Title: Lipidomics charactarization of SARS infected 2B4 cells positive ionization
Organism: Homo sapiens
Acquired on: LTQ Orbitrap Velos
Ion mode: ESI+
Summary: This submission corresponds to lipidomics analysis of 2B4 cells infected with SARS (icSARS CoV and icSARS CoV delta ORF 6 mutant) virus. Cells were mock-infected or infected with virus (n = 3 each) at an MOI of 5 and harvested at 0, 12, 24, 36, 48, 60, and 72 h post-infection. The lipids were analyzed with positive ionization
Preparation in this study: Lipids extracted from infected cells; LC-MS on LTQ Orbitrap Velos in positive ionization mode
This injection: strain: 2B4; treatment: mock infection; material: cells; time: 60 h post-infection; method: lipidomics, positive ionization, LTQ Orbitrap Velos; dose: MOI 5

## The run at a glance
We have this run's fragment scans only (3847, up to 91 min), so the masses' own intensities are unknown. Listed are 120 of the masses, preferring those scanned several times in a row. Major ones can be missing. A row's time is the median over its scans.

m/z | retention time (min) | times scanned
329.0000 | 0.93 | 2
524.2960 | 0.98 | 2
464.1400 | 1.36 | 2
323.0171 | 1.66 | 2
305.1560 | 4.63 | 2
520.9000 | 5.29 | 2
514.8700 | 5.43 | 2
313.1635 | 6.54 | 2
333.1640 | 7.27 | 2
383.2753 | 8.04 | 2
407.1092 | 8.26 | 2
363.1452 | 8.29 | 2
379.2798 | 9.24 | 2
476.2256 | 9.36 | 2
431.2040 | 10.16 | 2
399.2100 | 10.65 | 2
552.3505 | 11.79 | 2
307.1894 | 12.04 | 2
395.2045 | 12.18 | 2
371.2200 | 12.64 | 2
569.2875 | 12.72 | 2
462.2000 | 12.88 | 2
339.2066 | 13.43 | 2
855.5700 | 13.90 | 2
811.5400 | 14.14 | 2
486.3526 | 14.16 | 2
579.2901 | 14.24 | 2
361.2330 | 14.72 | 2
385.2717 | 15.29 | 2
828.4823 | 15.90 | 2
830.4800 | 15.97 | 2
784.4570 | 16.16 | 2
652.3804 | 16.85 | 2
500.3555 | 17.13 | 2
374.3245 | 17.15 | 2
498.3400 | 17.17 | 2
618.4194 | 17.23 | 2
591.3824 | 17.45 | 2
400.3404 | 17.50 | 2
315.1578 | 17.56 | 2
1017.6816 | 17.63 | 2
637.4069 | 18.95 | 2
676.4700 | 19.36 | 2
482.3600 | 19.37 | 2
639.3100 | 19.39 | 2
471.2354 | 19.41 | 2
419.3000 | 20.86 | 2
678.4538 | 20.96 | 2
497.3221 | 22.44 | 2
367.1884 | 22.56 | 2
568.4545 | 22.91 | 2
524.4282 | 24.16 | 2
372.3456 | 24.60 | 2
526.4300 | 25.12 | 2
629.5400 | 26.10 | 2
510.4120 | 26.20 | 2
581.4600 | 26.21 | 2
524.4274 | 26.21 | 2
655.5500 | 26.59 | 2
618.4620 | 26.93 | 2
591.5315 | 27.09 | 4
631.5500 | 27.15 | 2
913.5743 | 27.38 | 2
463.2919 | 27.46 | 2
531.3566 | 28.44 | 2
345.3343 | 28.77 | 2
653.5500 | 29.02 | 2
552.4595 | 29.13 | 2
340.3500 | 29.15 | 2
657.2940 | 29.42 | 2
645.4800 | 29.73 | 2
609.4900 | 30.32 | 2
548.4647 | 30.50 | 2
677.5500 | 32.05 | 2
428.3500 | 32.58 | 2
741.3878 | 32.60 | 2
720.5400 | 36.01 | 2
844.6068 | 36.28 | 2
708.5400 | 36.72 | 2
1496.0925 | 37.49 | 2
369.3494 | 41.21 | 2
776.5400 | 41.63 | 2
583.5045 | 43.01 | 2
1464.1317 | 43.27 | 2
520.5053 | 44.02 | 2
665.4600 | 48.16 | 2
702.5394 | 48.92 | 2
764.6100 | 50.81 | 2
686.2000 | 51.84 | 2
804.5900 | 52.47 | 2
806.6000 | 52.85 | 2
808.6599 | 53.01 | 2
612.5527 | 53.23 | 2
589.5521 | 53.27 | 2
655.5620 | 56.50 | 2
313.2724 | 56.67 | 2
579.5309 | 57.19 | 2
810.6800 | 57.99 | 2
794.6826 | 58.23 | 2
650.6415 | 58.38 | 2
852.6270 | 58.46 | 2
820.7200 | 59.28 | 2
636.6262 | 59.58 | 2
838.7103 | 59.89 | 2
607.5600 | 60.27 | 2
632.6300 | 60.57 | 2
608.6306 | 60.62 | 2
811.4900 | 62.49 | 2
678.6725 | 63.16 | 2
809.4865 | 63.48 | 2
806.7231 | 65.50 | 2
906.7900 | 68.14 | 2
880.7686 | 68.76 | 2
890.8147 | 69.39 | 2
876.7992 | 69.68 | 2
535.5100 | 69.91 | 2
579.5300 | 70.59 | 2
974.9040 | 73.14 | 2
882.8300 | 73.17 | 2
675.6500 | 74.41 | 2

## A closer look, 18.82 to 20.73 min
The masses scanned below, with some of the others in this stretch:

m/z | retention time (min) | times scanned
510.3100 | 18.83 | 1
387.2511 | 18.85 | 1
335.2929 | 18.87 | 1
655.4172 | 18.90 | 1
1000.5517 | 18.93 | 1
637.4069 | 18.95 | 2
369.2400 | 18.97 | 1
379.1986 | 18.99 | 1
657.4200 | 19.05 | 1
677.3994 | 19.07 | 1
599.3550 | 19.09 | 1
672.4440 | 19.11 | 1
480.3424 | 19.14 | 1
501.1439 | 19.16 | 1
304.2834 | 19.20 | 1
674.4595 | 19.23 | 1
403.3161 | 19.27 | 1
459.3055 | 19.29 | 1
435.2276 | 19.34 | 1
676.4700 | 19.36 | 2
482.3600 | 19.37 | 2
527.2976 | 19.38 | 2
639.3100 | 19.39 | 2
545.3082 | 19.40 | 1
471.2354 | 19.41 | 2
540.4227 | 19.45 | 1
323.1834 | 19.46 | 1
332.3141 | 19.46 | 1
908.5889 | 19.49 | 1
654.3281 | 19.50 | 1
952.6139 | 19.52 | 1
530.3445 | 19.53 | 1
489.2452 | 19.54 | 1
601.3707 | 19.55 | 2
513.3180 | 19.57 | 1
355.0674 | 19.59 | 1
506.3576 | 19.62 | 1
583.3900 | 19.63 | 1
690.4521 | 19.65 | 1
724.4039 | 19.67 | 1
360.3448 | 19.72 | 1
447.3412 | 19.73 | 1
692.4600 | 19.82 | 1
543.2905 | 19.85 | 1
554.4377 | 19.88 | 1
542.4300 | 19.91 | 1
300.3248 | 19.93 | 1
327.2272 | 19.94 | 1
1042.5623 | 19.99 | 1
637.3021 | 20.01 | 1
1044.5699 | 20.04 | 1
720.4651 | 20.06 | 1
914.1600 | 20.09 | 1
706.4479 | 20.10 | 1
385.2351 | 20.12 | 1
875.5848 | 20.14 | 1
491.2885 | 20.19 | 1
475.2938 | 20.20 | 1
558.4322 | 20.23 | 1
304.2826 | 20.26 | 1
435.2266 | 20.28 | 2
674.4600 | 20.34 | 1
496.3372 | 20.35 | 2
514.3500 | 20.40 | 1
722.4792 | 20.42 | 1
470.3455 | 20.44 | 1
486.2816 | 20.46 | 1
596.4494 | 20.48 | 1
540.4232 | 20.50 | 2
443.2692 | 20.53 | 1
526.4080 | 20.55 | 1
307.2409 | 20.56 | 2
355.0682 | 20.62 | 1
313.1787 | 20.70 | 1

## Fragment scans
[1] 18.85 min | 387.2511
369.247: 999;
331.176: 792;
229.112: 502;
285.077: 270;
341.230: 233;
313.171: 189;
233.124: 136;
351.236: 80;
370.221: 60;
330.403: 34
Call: Ion formula probably C24H35O4+. A better scan would help confirm this. Some main peaks are unassigned, so the spectrum may be mixed.

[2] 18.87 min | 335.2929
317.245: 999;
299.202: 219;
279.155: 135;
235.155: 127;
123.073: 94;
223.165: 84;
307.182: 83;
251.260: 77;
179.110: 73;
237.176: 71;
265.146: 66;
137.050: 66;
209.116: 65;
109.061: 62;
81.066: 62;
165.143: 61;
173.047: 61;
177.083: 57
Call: Composition C22H39O2+; not identified further. A better scan would help confirm this. Some main peaks are unassigned, so the spectrum may be mixed.

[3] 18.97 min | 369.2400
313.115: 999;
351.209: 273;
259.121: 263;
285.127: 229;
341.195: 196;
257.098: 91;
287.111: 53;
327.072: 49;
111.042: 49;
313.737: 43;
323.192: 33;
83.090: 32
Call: Composition C24H33O3+; not identified further. A better scan would help confirm this. Some main peaks are unassigned, so the spectrum may be mixed.

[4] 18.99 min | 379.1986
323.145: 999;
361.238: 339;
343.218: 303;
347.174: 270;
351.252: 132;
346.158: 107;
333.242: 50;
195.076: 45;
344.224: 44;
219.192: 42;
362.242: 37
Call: Ion formula probably C20H33ClNaO3+. Another ion of the same compound would help confirm this. Some main peaks are unassigned, so the spectrum may be mixed.

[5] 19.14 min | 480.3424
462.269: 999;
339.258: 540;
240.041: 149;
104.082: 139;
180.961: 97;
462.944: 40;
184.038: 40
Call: Composition C24H51NO6P+; not identified further. A better scan would help confirm this.

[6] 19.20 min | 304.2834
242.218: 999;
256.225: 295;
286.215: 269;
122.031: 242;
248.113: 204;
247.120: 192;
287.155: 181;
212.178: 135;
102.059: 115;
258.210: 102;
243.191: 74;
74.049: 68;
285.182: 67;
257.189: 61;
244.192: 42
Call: Ion formula probably C17H38NO3+. Some main peaks are unassigned, so the spectrum may be mixed.

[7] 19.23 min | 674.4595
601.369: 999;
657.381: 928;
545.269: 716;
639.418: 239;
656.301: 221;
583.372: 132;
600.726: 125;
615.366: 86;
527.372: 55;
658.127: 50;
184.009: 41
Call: Ion formula probably C39H64NO8+. A better scan would help confirm this. Some main peaks are unassigned, so the spectrum may be mixed.

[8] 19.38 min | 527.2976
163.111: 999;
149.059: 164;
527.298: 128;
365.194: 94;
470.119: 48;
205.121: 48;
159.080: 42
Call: Ion C31H43O7+, likely [M+H]+ of C31H42O7; structure open.
Structure candidates, most likely first: CC(C)(C)c1cc(CCC(=O)OCC2(COC(=O)CCc3ccc(O)c(C(C)(C)C)c3)COC2)ccc1O as [M+H]+ (in silico) (0.17) | CC(C)(C)c1cc(CCC(=O)OCC(CO)(CO)COC(=O)CCc2ccc(O)c(C(C)(C)C)c2)ccc1O as [M+H-H2O]+ (0.10) | not listed (0.73)
Fragment ions: 149.059 = C9H9O2+ | 159.080 = C11H11O+ | 163.111 = C11H15O+ | 205.121 = C13H17O2+ | 365.194 = C20H29O6+ | 527.298 = precursor

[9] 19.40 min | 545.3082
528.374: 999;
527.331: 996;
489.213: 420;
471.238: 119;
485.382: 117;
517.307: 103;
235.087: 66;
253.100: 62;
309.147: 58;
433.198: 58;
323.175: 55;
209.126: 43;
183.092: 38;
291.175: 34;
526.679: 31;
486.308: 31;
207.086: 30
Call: Ion formula probably C31H45O8+. Another ion of the same compound would help confirm this. Some main peaks are unassigned, so the spectrum may be mixed.

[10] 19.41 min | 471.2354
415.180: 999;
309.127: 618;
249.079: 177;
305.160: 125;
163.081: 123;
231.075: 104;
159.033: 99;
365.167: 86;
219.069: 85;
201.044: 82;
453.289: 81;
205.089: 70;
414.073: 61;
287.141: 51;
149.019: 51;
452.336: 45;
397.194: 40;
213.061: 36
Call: Composition C27H35O7+; not identified further. A better scan would help confirm this. Some main peaks are unassigned, so the spectrum may be mixed.

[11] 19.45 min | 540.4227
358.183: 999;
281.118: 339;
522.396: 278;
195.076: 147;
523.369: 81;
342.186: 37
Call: Ion formula probably C31H58NO6+. A better scan would help confirm this.

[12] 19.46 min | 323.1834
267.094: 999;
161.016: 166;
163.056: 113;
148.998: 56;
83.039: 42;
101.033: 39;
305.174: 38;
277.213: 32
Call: Ion formula probably C18H27O5+. A better scan would help confirm this. Some main peaks are unassigned, so the spectrum may be mixed.

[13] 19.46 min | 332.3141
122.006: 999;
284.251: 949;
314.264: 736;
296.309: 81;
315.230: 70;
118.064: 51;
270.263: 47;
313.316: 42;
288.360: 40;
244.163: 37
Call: Ion formula probably C19H42NO3+. A better scan would help confirm this. Some main peaks are unassigned, so the spectrum may be mixed.

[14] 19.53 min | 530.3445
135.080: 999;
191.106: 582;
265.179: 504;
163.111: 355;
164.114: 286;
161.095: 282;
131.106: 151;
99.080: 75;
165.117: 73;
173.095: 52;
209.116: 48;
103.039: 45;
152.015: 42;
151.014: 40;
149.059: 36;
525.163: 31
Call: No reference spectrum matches. No formula scored well. Small ions: 135.080 C9H11O+, 131.106 C7H15O2+, 99.080 C6H11O+.

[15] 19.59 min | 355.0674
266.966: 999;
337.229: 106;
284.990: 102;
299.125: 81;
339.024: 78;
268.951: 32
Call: Reads as inorganic or metal-containing ion. A better scan would help confirm this.

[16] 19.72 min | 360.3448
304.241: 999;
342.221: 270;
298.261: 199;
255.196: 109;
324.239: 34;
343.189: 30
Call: Ion formula probably C21H46NO3+. A better scan would help confirm this. Some main peaks are unassigned, so the spectrum may be mixed.

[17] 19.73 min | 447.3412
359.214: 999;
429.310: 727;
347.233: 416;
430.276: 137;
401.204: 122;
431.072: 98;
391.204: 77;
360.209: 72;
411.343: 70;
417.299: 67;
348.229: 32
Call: Ion formula probably C26H48NaO4+. A better scan would help confirm this. Some main peaks are unassigned, so the spectrum may be mixed.

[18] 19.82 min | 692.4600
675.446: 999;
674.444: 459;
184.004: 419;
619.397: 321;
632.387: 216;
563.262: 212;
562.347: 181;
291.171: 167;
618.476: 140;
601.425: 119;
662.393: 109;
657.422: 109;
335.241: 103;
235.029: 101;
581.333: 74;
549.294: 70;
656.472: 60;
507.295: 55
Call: Ion formula probably C41H62N3O6+. A better scan would help confirm this.

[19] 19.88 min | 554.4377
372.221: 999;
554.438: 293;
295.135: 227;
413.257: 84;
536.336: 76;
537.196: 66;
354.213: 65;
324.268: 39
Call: Ion formula probably C32H60NO6+. A better scan would help confirm this. Some main peaks are unassigned, so the spectrum may be mixed.

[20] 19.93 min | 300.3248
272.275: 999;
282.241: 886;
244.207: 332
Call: Composition C19H42NO+; not identified further. A better scan would help confirm this.

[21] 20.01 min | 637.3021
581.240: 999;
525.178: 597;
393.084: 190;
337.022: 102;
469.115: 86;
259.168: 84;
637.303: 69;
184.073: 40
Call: [M+H]+ of C33H50O8P2; best candidate, uncertain: CC(C)(C)c1ccc(OP2(=O)OCC3(CO2)COP(=O)(Oc2ccc(C(C)(C)C)cc2C(C)(C)C)OC3)c(C(C)(C)C)c1. A better scan would help confirm this.
Structure candidates for C33H50O8P2 [M+H]+, most likely first: CC(C)(C)c1ccc(OP2(=O)OCC3(CO2)COP(=O)(Oc2ccc(C(C)(C)C)cc2C(C)(C)C)OC3)c(C(C)(C)C)c1 (0.60) | not listed (0.40)
Fragment ions: 259.168 = C17H23O2+ | 337.022 = C11H15O8P2+ | 393.084 = C15H23O8P2+ | 469.115 = C21H27O8P2+ | 525.178 = C25H35O8P2+ | 581.240 = C29H43O8P2+ | 637.303 = precursor

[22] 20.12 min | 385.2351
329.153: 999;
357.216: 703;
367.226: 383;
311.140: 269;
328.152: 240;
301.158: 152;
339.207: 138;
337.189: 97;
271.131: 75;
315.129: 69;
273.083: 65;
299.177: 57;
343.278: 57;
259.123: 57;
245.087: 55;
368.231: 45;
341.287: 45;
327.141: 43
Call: Ion formula probably C24H33O4+. Some main peaks are unassigned, so the spectrum may be mixed.

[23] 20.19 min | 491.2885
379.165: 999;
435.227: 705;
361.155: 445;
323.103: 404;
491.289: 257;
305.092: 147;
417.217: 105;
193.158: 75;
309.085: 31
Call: Ion C28H44O5P+, likely [M+H]+ of C28H43O5P; structure open.
Fragment ions: 193.158 = C13H21O+ | 305.092 = C16H18O4P+ | 323.103 = C16H20O5P+ | 361.155 = C20H26O4P+ | 379.165 = C20H28O5P+ | 417.217 = C24H34O4P+ | 435.227 = C24H36O5P+ | 491.289 = precursor

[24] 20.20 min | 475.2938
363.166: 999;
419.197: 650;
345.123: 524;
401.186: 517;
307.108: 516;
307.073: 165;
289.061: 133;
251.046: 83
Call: Ion formula probably C28H44O4P+. Some main peaks are unassigned, so the spectrum may be mixed.

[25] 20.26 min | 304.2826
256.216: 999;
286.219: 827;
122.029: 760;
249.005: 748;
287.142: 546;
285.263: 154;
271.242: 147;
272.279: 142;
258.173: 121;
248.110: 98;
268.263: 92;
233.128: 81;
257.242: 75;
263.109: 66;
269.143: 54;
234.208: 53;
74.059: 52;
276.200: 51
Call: Ion formula probably C17H38NO3+. A better scan would help confirm this. Some main peaks are unassigned, so the spectrum may be mixed.

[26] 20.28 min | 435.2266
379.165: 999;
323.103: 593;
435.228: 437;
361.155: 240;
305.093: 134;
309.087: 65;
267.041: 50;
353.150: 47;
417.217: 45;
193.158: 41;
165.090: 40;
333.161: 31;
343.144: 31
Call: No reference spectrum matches. Candidate ion formulas, none certain: C24H36O5P+ 0.39. Neutral losses: C4H8 to 379.165.

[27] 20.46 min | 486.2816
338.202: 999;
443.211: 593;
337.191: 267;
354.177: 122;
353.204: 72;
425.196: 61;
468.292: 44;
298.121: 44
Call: Ion formula probably C28H40NO6+. A better scan would help confirm this.
Fragment ions: 338.202 = C26H26+•

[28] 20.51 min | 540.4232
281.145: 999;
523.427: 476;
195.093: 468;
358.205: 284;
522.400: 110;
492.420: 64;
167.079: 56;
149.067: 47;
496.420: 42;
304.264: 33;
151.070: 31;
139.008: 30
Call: Ion formula probably C31H58NO6+. A better scan would help confirm this. Some main peaks are unassigned, so the spectrum may be mixed.

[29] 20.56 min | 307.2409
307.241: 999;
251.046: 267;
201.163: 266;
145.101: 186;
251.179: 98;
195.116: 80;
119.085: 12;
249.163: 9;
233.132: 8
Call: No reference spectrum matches. No formula scored well. Neutral losses: C4H8 to 251.179. Small ions: 145.101 C11H13+.

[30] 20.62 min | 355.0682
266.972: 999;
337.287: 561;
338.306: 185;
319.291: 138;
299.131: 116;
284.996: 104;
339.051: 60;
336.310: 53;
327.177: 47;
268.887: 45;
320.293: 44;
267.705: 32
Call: Reads as siloxane background ion. A better scan would help confirm this.

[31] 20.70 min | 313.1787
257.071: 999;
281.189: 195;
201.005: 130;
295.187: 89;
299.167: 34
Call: Ion formula probably C20H25O3+. A better scan would help confirm this. Some main peaks are unassigned, so the spectrum may be mixed.

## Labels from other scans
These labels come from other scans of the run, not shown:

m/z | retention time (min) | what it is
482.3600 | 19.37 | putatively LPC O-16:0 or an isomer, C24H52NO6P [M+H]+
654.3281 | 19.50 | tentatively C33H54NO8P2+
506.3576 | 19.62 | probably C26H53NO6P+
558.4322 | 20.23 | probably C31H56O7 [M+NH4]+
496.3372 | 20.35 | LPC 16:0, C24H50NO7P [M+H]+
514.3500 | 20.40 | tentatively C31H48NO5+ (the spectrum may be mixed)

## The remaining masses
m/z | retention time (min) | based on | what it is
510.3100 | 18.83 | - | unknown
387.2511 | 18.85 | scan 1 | tentatively C24H35O4+ (the spectrum may be mixed)
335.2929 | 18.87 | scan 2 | probably C22H39O2+ (the spectrum may be mixed)
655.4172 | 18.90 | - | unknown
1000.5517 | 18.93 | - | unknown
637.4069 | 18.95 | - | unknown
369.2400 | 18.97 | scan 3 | probably C24H33O3+ (the spectrum may be mixed)
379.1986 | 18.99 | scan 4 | tentatively C20H33ClNaO3+ (the spectrum may be mixed)
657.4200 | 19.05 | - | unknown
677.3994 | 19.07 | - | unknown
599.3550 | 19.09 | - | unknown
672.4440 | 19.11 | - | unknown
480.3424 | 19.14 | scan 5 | probably C24H51NO6P+
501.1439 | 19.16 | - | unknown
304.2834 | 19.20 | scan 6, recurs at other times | tentatively C17H38NO3+ (the spectrum may be mixed) (perhaps background, or a peak's tail)
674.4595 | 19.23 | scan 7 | tentatively C39H64NO8+ (the spectrum may be mixed)
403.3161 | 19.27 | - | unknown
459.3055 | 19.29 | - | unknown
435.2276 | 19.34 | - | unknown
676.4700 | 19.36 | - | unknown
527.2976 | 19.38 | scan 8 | probably C31H42O7 [M+H]+
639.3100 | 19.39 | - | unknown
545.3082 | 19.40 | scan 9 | tentatively C31H45O8+ (the spectrum may be mixed)
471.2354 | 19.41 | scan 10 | probably C27H35O7+ (the spectrum may be mixed)
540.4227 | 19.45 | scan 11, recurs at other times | tentatively C31H58NO6+ (perhaps background, or a peak's tail)
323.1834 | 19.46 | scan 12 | tentatively C18H27O5+ (the spectrum may be mixed)
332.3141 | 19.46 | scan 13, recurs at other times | tentatively C19H42NO3+ (the spectrum may be mixed) (perhaps background, or a peak's tail)
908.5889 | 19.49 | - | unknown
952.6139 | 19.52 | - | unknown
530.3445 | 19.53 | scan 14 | unknown
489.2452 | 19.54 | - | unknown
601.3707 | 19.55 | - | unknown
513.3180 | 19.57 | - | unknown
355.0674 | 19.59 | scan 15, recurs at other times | probably an inorganic or metal-containing ion (perhaps background, or a peak's tail)
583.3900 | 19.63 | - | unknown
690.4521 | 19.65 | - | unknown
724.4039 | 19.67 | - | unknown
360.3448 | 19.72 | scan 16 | tentatively C21H46NO3+ (the spectrum may be mixed)
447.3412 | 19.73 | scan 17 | tentatively C26H48NaO4+ (the spectrum may be mixed)
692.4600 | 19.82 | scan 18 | tentatively C41H62N3O6+
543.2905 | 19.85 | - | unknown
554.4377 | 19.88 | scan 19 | tentatively C32H60NO6+ (the spectrum may be mixed)
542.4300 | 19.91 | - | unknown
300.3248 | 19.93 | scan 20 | probably C19H42NO+
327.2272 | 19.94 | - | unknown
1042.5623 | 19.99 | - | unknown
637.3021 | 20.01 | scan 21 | tentatively CC(C)(C)c1ccc(OP2(=O)OCC3(CO2)COP(=O)(Oc2ccc(C(C)(C)C)cc2C(C)(C)C)OC3)c(C(C)(C)C)c1, C33H50O8P2 [M+H]+, usually a lab contaminant
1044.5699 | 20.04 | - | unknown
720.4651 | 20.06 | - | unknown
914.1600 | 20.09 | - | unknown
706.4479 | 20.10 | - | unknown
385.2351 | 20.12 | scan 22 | tentatively C24H33O4+ (the spectrum may be mixed)
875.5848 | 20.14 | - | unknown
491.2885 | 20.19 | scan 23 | probably C28H43O5P [M+H]+
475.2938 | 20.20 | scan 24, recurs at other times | tentatively C28H44O4P+ (the spectrum may be mixed) (perhaps background, or a peak's tail)
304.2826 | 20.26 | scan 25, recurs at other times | tentatively C17H38NO3+ (the spectrum may be mixed) (perhaps background, or a peak's tail)
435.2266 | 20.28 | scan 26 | unknown
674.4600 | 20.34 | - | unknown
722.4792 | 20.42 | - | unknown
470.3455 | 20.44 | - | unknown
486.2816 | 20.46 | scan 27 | tentatively C28H40NO6+
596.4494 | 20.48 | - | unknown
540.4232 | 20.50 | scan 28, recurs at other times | tentatively C31H58NO6+ (the spectrum may be mixed) (perhaps background, or a peak's tail)
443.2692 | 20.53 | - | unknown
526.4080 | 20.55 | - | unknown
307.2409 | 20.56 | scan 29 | unknown
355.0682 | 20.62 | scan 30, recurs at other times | probably a siloxane background ion (perhaps background, or a peak's tail)
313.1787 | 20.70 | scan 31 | tentatively C20H25O3+ (the spectrum may be mixed)